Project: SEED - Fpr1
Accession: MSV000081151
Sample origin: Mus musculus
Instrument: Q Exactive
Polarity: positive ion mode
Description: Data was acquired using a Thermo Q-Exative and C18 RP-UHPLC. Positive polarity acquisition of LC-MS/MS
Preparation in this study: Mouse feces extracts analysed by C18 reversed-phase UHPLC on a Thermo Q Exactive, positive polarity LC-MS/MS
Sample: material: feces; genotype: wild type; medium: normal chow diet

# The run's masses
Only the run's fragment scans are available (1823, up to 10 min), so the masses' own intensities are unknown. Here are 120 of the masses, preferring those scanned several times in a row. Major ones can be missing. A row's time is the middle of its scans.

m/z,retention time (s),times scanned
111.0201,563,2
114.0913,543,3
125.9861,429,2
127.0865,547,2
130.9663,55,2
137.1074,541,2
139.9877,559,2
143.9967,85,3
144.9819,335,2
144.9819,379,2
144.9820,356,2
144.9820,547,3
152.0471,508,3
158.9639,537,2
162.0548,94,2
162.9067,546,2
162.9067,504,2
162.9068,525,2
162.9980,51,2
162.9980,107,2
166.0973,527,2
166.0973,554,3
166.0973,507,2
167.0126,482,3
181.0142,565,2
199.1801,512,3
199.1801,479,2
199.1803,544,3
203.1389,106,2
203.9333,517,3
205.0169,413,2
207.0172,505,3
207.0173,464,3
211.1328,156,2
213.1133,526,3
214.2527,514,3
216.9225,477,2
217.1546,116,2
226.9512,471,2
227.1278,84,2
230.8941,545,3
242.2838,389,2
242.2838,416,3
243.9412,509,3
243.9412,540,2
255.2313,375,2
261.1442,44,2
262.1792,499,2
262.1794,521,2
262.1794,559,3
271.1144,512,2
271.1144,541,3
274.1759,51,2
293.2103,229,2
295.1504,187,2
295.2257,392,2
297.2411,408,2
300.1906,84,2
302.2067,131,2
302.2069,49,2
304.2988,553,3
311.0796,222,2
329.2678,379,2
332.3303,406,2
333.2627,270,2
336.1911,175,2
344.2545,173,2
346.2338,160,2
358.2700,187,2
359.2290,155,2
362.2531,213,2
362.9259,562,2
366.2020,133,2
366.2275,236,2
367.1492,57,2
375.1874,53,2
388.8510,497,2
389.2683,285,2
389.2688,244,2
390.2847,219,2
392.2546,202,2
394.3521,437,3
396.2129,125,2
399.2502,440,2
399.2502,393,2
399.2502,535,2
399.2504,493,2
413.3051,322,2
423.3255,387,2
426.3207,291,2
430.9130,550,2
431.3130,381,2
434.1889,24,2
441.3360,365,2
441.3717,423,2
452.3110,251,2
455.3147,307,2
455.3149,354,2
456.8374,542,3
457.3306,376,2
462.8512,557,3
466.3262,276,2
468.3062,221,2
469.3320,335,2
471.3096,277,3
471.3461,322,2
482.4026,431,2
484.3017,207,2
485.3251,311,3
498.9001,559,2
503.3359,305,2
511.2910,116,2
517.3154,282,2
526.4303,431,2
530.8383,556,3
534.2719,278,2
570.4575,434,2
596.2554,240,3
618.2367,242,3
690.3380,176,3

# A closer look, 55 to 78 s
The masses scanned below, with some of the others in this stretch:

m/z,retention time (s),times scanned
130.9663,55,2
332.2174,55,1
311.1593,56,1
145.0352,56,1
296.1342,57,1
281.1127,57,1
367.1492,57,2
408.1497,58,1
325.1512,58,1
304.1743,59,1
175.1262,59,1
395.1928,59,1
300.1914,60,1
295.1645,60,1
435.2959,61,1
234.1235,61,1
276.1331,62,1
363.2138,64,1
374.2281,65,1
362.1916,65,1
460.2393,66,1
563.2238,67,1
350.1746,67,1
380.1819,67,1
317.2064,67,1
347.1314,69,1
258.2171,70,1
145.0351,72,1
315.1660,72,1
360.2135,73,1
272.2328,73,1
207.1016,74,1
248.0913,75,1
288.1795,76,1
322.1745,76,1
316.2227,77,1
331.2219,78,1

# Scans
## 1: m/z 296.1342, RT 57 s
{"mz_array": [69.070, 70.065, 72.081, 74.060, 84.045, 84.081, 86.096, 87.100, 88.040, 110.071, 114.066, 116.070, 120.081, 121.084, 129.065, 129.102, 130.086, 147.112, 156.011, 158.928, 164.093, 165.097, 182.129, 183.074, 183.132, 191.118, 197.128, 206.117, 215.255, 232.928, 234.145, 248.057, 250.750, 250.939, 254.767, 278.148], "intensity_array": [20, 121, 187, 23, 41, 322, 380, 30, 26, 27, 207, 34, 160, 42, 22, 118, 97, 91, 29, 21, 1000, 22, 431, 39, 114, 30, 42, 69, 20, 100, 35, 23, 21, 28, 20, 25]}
Tentatively n6-ethyladenosine, CCNc1ncnc2c1ncn2C1OC(CO)C(O)C1O or a related isomer (C12H17N5O4, [M+H]+). A better scan would help confirm this. Estimated probability 0.52.
Ranked candidates for C12H17N5O4 [M+H]+:
  n6-ethyladenosine, CCNc1ncnc2c1ncn2C1OC(CO)C(O)C1O 26%
  N6,N6-Dimethyladenosine, CN(C)c1ncnc2c1ncn2C1OC(CO)C(O)C1O 3%
  something else 71%
Annotated peaks:
  197.128 = C10H17N2O2+
  182.129 = C9H16N3O+
  164.093 = C7H10N5+
  147.112 = C6H15N2O2+
  130.086 = C6H12NO2+
  129.102 = C6H13N2O+
  120.081 = C8H10N+
  114.066 = C4H8N3O+
  86.096 = C5H12N+
  84.081 = C5H10N+
  84.045 = C4H6NO+
  72.081 = C4H10N+
  70.065 = C4H8N+

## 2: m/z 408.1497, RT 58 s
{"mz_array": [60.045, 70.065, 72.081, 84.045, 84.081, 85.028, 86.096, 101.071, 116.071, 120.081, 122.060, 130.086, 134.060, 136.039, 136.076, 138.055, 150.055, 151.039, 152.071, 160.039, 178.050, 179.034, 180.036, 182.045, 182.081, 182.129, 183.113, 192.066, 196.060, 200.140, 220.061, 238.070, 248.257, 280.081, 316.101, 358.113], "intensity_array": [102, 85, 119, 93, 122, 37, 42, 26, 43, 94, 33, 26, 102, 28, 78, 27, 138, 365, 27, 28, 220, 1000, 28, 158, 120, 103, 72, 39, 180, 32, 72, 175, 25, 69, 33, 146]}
Ion C16H26NO11+, likely [M+H]+ of C16H25NO11; structure open. Estimated probability 0.88. Class: Organooxygen compounds.
Ranked candidates for C16H25NO11 [M+H]+:
  COC1(C(=O)O)CC(O)C(NC(C)=O)C(C(OC(C)=O)C(O)COC(C)=O)O1 (in silico) 8%
  COC1(C(=O)O)CC(OC(C)=O)C(NC(C)=O)C(C(O)C(O)COC(C)=O)O1 4%
  something else 88%
Annotated peaks:
  358.113 = C15H20NO9+
  280.081 = C13H14NO6+
  220.061 = C11H10NO4+
  196.060 = C9H10NO4+
  182.081 = C9H12NO3+
  182.045 = C8H8NO4+
  179.034 = C9H7O4+
  178.050 = C9H8NO3+
  151.039 = C8H7O3+
  150.055 = C8H8NO2+
  136.076 = C8H10NO+
  134.060 = C8H8NO+
  120.081 = C8H10N+
  116.071 = C5H10NO2+
  86.096 = C5H12N+
  84.081 = C5H10N+
  84.045 = C4H6NO+
  72.081 = C4H10N+
  70.065 = C4H8N+
  60.045 = C2H6NO+

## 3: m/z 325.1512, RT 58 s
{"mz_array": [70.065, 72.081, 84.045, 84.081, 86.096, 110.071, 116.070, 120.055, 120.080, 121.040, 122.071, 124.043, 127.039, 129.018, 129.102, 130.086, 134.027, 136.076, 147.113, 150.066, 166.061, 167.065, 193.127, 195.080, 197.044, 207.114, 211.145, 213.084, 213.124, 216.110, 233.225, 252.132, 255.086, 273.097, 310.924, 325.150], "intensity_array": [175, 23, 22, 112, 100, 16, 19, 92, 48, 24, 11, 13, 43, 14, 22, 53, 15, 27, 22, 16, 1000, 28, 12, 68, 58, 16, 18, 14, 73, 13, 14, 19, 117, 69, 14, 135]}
Small ions: 120.055 C6H6N3+, 86.096 C5H12N+, 84.081 C5H10N+, 70.065 C4H8N+. No formula scored well. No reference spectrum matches.

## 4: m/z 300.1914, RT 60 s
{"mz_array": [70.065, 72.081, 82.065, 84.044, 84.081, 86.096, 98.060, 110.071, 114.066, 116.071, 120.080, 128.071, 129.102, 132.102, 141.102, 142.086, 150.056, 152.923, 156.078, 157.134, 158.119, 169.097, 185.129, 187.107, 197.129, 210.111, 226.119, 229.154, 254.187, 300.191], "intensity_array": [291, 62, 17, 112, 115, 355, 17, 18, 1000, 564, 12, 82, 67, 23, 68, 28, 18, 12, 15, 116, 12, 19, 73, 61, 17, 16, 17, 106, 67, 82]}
Ion C14H26N3O4+, likely [M+H]+ of C14H25N3O4; structure open. A better scan would help confirm this. Estimated probability 0.86.
Ranked candidates for C14H25N3O4 [M+H]+:
  Ala-Pro-Ile, CCC(C)C(NC(=O)C1CCCN1C(=O)C(C)N)C(=O)O 24%
  Ala-Ile-Pro, CCC(C)C(NC(=O)C(C)N)C(=O)N1CCCC1C(=O)O 7%
  Ala-Pro-Leu, CC(C)CC(NC(=O)C1CCCN1C(=O)C(C)N)C(=O)O 5%
  Ala-Leu-Pro, CC(C)CC(NC(=O)C(C)N)C(=O)N1CCCC1C(=O)O 3%
  something else 61%
Annotated peaks:
  300.191 = C14H26N3O4+ precursor
  254.187 = C13H24N3O2+
  229.154 = C11H21N2O3+
  187.107 = C8H15N2O3+
  185.129 = C9H17N2O2+
  157.134 = C8H17N2O+
  141.102 = C7H13N2O+
  129.102 = C6H13N2O+
  128.071 = C6H10NO2+
  116.071 = C5H10NO2+
  114.066 = C4H8N3O+
  86.096 = C5H12N+
  84.081 = C5H10N+
  84.044 = C4H6NO+
  72.081 = C4H10N+
  70.065 = C4H8N+

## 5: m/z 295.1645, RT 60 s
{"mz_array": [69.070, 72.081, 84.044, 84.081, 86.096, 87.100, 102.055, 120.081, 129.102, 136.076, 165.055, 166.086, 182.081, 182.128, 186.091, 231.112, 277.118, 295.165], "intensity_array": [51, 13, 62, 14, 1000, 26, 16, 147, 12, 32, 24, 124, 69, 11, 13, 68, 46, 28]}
Tentatively H-Leu-Tyr-OH, CC(C)CC(N)C(=O)NC(Cc1ccc(O)cc1)C(=O)O or a related isomer (C15H22N2O4, [M+H]+). Estimated probability 0.56. Class: Carboxylic acids and derivatives.
Annotated peaks:
  295.165 = C15H23N2O4+ precursor
  231.112 = C13H15N2O2+
  182.081 = C9H12NO3+
  166.086 = C9H12NO2+
  120.081 = C8H10N+
  86.096 = C5H12N+
  84.044 = C4H6NO+
  69.070 = C5H9+

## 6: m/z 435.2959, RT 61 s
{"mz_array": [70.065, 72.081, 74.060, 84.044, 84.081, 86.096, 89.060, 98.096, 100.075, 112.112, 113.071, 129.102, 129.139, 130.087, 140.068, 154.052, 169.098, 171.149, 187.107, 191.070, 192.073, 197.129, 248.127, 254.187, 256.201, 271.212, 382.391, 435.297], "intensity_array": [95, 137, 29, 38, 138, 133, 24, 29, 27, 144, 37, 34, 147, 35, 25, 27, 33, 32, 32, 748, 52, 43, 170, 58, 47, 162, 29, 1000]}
Small ions: 129.139 C7H17N2+, 112.112 C7H14N+, 86.096 C5H12N+, 84.081 C5H10N+, 84.044 C4H6NO+, 72.081 C4H10N+, 70.065 C4H8N+. Ranked ion formulas (unconfirmed): C23H39N4O4+, score 0.38. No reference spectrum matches.

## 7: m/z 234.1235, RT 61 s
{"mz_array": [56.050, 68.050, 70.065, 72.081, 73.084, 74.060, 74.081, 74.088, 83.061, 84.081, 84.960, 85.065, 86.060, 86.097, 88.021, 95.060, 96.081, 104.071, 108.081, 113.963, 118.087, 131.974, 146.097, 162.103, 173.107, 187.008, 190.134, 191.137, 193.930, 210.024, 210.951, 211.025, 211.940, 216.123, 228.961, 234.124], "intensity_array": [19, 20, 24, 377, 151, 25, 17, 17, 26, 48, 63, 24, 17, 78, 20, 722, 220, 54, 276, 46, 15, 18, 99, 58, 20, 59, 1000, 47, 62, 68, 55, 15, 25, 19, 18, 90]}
Ion C12H16N3O2+, likely [M+H]+ of C12H15N3O2; structure open. Estimated probability 0.77.
Ranked candidates for C12H15N3O2 [M+H]+:
  Cc1ccc(C)n1C(Cc1cnc[nH]1)C(=O)O 36%
  something else 64%
Annotated peaks:
  234.124 = C12H16N3O2+ precursor
  190.134 = C11H16N3+
  162.103 = C9H12N3+
  146.097 = C10H12N+
  108.081 = C7H10N+
  104.071 = C4H10NO2+
  96.081 = C6H10N+
  95.060 = C5H7N2+
  86.097 = C5H12N+
  84.081 = C5H10N+
  72.081 = C4H10N+

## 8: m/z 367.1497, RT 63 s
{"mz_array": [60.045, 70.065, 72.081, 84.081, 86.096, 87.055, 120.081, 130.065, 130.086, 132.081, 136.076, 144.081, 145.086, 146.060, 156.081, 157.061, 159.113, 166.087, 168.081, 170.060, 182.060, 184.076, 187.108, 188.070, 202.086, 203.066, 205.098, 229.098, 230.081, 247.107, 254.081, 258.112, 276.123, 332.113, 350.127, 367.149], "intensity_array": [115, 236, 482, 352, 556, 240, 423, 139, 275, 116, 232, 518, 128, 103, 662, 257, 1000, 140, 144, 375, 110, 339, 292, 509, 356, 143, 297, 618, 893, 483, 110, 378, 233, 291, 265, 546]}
Losses from the precursor: H2O + NH3 to 332.113, C6H10O5 to 205.098. Ranked ion formulas (unconfirmed): C17H23N2O7+, score 0.78. If C17H23N2O7+: fragments: 332.113 C17H18NO6+, 276.123 C15H18NO4+, 258.112 C15H16NO3+, 254.081 C15H12NO3+, 247.107 C13H15N2O3+, 230.081 C13H12NO3+, 229.098 C13H13N2O2+, 205.098 C11H13N2O2+, 203.066 C7H11N2O5+, 202.086 C12H12NO2+, 188.070 C11H10NO2+, 187.108 C8H15N2O3+, 184.076 C12H10NO+, 182.060 C12H8NO+, 170.060 C11H8NO+, 168.081 C12H10N+, 166.087 C9H12NO2+, 159.113 C7H15N2O2+, 157.061 C6H9N2O3+, 156.081 C11H10N+, 146.060 C9H8NO+, 144.081 C10H10N+, 136.076 C8H10NO+, 132.081 C9H10N+, 130.086 C6H12NO2+, 130.065 C9H8N+, 120.081 C8H10N+, 87.055 C3H7N2O+, 86.096 C5H12N+, 84.081 C5H10N+, 72.081 C4H10N+, 70.065 C4H8N+, 60.045 C2H6NO+. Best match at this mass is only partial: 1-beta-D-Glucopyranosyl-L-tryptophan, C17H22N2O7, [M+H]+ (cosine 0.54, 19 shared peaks).

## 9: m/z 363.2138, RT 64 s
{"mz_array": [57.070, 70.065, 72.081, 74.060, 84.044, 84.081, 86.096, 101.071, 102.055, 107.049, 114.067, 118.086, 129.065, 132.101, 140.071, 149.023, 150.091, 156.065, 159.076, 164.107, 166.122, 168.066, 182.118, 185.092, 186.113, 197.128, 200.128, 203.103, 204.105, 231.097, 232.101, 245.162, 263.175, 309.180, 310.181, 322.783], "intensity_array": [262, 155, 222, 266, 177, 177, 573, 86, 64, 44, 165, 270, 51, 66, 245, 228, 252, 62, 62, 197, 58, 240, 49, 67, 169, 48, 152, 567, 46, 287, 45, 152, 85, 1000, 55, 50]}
Tentative composition C16H31N2O7+. A better scan would help confirm this. Estimated probability 0.71.
Annotated peaks:
  309.180 = C16H25N2O4+
  263.175 = C15H23N2O2+
  231.097 = C9H15N2O5+
  203.103 = C8H15N2O4+
  200.128 = C10H18NO3+
  197.128 = C10H17N2O2+
  186.113 = C9H16NO3+
  185.092 = C8H13N2O3+
  182.118 = C10H16NO2+
  168.066 = C8H10NO3+
  166.122 = C10H16NO+
  164.107 = C10H14NO+
  159.076 = C6H11N2O3+
  156.065 = C7H10NO3+
  150.091 = C9H12NO+
  149.023 = C8H5O3+
  140.071 = C7H10NO2+
  132.101 = C6H14NO2+
  118.086 = C5H12NO2+
  107.049 = C7H7O+
  102.055 = C4H8NO2+
  101.071 = C4H9N2O+
  86.096 = C5H12N+
  84.081 = C5H10N+
  84.044 = C4H6NO+
  74.060 = C3H8NO+
  72.081 = C4H10N+
  70.065 = C4H8N+
  57.070 = C4H9+

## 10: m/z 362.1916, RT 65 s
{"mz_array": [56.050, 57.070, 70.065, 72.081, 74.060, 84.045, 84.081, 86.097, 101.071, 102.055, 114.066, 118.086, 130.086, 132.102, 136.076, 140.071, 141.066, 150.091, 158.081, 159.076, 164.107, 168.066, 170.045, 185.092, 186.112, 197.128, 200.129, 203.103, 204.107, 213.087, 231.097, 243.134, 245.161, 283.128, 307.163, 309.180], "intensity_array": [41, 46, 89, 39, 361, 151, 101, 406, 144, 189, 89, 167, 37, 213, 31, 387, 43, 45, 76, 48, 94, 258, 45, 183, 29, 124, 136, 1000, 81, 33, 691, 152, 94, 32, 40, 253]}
Ion C15H28N3O7+, likely [M+H]+ of C15H27N3O7; structure open. Estimated probability 0.96. Class: Polypeptides.
Ranked candidates for C15H27N3O7 [M+H]+:
  Thr-Glu-Leu, CC(C)CC(NC(=O)C(CCC(=O)O)NC(=O)C(N)C(C)O)C(=O)O 25%
  Thr-Glu-Ile, CCC(C)C(NC(=O)C(CCC(=O)O)NC(=O)C(N)C(C)O)C(=O)O 9%
  something else 66%
Annotated peaks:
  243.134 = C11H19N2O4+
  231.097 = C9H15N2O5+
  203.103 = C8H15N2O4+
  197.128 = C10H17N2O2+
  185.092 = C8H13N2O3+
  170.045 = C7H8NO4+
  168.066 = C8H10NO3+
  164.107 = C10H14NO+
  159.076 = C6H11N2O3+
  158.081 = C7H12NO3+
  150.091 = C9H12NO+
  141.066 = C6H9N2O2+
  140.071 = C7H10NO2+
  132.102 = C6H14NO2+
  118.086 = C5H12NO2+
  114.066 = C4H8N3O+
  102.055 = C4H8NO2+
  101.071 = C4H9N2O+
  86.097 = C5H12N+
  84.081 = C5H10N+
  84.045 = C4H6NO+
  74.060 = C3H8NO+
  70.065 = C4H8N+
  57.070 = C4H9+
  56.050 = C3H6N+

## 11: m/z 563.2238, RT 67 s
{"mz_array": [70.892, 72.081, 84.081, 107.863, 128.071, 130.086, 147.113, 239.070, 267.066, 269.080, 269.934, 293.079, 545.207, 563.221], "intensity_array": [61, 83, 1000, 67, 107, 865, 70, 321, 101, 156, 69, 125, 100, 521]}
Tentative composition C27H35N2O11+. Estimated probability 0.72.
Annotated peaks:
  563.221 = C27H35N2O11+ precursor
  293.079 = C18H13O4+
  269.080 = C16H13O4+
  267.066 = C16H11O4+
  239.070 = C15H11O3+
  147.113 = C6H15N2O2+
  130.086 = C6H12NO2+
  128.071 = C6H10NO2+
  84.081 = C5H10N+
  72.081 = C4H10N+

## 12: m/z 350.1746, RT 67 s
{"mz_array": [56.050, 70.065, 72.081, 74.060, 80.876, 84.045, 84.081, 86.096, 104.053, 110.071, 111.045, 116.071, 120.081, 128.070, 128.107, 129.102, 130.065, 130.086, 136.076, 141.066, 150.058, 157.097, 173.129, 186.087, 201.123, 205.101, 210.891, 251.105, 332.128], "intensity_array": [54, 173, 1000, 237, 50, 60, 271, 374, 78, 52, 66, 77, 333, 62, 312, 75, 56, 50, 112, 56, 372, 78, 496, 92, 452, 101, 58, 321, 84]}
Tentatively Val-Thr-Met, CSCCC(NC(=O)C(NC(=O)C(N)C(C)C)C(C)O)C(=O)O or a related isomer (C14H27N3O5S, [M+H]+). Estimated probability 0.52. Class: Polypeptides.
Ranked candidates for C14H27N3O5S [M+H]+:
  Val-Thr-Met, CSCCC(NC(=O)C(NC(=O)C(N)C(C)C)C(C)O)C(=O)O 36%
  something else 64%
Annotated peaks:
  251.105 = C9H19N2O4S+
  205.101 = C8H17N2O2S+
  201.123 = C9H17N2O3+
  186.087 = C7H12N3O3+
  173.129 = C8H17N2O2+
  157.097 = C7H13N2O2+
  150.058 = C5H12NO2S+
  141.066 = C6H9N2O2+
  136.076 = C8H10NO+
  130.086 = C6H12NO2+
  130.065 = C9H8N+
  129.102 = C6H13N2O+
  128.107 = C7H14NO+
  128.070 = C6H10NO2+
  120.081 = C8H10N+
  116.071 = C5H10NO2+
  111.045 = C6H7O2+
  110.071 = C5H8N3+
  104.053 = C4H10NS+
  86.096 = C5H12N+
  84.081 = C5H10N+
  84.045 = C4H6NO+
  74.060 = C3H8NO+
  72.081 = C4H10N+
  70.065 = C4H8N+
  56.050 = C3H6N+

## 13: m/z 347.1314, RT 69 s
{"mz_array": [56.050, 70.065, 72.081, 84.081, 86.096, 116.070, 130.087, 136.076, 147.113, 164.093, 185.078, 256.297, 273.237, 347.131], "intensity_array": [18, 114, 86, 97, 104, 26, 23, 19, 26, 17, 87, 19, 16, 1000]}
Losses from the precursor: C6H10O5 to 185.078. Small ions: 147.113 C6H15N2O2+, 136.076 C8H10NO+, 130.087 C6H12NO2+, 116.070 C5H10NO2+, 86.096 C5H12N+, 84.081 C5H10N+, 72.081 C4H10N+, 70.065 C4H8N+, 56.050 C3H6N+. No formula scored well. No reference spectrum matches.

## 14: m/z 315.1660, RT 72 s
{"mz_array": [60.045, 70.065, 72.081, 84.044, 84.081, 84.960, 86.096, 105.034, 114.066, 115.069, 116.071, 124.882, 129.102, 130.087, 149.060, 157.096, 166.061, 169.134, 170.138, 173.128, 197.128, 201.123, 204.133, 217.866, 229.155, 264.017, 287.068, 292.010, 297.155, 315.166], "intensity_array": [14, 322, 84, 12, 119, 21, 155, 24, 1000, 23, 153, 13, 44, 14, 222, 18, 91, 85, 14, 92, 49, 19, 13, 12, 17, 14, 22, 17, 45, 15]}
Ion C13H23N4O5+, likely [M+H]+ of C13H22N4O5; structure open. A better scan would help confirm this. Estimated probability 0.79.
Annotated peaks:
  315.166 = C13H23N4O5+ precursor
  297.155 = C13H21N4O4+
  197.128 = C10H17N2O2+
  173.128 = C8H17N2O2+
  169.134 = C9H17N2O+
  166.061 = C7H8N3O2+
  149.060 = C9H9O2+
  129.102 = C6H13N2O+
  114.066 = C4H8N3O+
  86.096 = C5H12N+
  84.081 = C5H10N+
  72.081 = C4H10N+
  70.065 = C4H8N+

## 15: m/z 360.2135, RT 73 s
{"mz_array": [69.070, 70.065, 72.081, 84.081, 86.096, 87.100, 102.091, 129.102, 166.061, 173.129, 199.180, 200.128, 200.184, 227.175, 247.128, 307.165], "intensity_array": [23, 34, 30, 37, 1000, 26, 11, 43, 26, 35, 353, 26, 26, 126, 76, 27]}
Ion C16H30N3O6+, likely [M+H]+ of C16H29N3O6; structure open. Estimated probability 1.00.
Ranked candidates for C16H29N3O6 [M+H]+:
  Ile-Ile-Asp, CCC(C)C(N)C(=O)NC(C(=O)NC(CC(=O)O)C(=O)O)C(C)CC 11%
  Ile-Leu-Asp, CCC(C)C(N)C(=O)NC(CC(C)C)C(=O)NC(CC(=O)O)C(=O)O 9%
  Leu-Ile-Asp, CCC(C)C(NC(=O)C(N)CC(C)C)C(=O)NC(CC(=O)O)C(=O)O 8%
  Leu-Leu-Asp, CC(C)CC(N)C(=O)NC(CC(C)C)C(=O)NC(CC(=O)O)C(=O)O 6%
  something else 66%
Annotated peaks:
  247.128 = C10H19N2O5+
  227.175 = C12H23N2O2+
  199.180 = C11H23N2O+
  129.102 = C6H13N2O+
  86.096 = C5H12N+

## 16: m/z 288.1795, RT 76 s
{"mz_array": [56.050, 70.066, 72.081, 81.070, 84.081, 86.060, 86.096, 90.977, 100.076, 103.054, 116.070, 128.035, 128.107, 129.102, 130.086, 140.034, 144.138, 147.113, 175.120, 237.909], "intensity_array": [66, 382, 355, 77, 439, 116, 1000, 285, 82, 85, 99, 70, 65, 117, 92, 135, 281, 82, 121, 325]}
Tentative composition C14H26NO5+. The call may need more than this one scan. Estimated probability 0.53.
Annotated peaks:
  144.138 = C8H18NO+
  140.034 = C6H6NO3+
  130.086 = C6H12NO2+
  128.107 = C7H14NO+
  116.070 = C5H10NO2+
  103.054 = C8H7+
  100.076 = C5H10NO+
  86.096 = C5H12N+
  86.060 = C4H8NO+
  84.081 = C5H10N+
  81.070 = C6H9+
  72.081 = C4H10N+
  70.066 = C4H8N+
  56.050 = C3H6N+

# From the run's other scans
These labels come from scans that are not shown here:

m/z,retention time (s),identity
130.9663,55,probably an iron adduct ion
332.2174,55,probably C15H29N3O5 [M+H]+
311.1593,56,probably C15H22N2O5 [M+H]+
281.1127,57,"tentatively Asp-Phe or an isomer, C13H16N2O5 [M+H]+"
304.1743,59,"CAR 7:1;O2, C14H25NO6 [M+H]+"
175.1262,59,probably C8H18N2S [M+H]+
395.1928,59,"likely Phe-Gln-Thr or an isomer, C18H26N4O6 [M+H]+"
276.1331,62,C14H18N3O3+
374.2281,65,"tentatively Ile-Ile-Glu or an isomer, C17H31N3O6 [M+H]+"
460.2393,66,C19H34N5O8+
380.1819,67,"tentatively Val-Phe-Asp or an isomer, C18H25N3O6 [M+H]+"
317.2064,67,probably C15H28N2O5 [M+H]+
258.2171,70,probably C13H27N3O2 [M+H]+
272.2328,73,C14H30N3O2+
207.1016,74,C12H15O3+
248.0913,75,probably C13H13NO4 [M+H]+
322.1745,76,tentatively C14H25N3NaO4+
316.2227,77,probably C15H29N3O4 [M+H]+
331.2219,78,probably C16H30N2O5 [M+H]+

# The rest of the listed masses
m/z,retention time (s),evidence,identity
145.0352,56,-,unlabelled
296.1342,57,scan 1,"tentatively n6-ethyladenosine or an isomer, C12H17N5O4 [M+H]+"
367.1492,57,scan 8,unlabelled
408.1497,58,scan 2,probably C16H25NO11 [M+H]+
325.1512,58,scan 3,unlabelled
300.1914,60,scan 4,probably C14H25N3O4 [M+H]+
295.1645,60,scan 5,"tentatively H-Leu-Tyr-OH or an isomer, C15H22N2O4 [M+H]+"
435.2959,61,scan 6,unlabelled
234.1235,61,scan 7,probably C12H15N3O2 [M+H]+
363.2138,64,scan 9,tentatively C16H31N2O7+
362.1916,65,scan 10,probably C15H27N3O7 [M+H]+
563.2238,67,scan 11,tentatively C27H35N2O11+
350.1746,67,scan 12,"tentatively Val-Thr-Met or an isomer, C14H27N3O5S [M+H]+"
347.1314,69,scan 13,unlabelled
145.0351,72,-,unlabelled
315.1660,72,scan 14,probably C13H22N4O5 [M+H]+
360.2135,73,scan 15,probably C16H29N3O6 [M+H]+
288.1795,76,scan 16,tentatively C14H26NO5+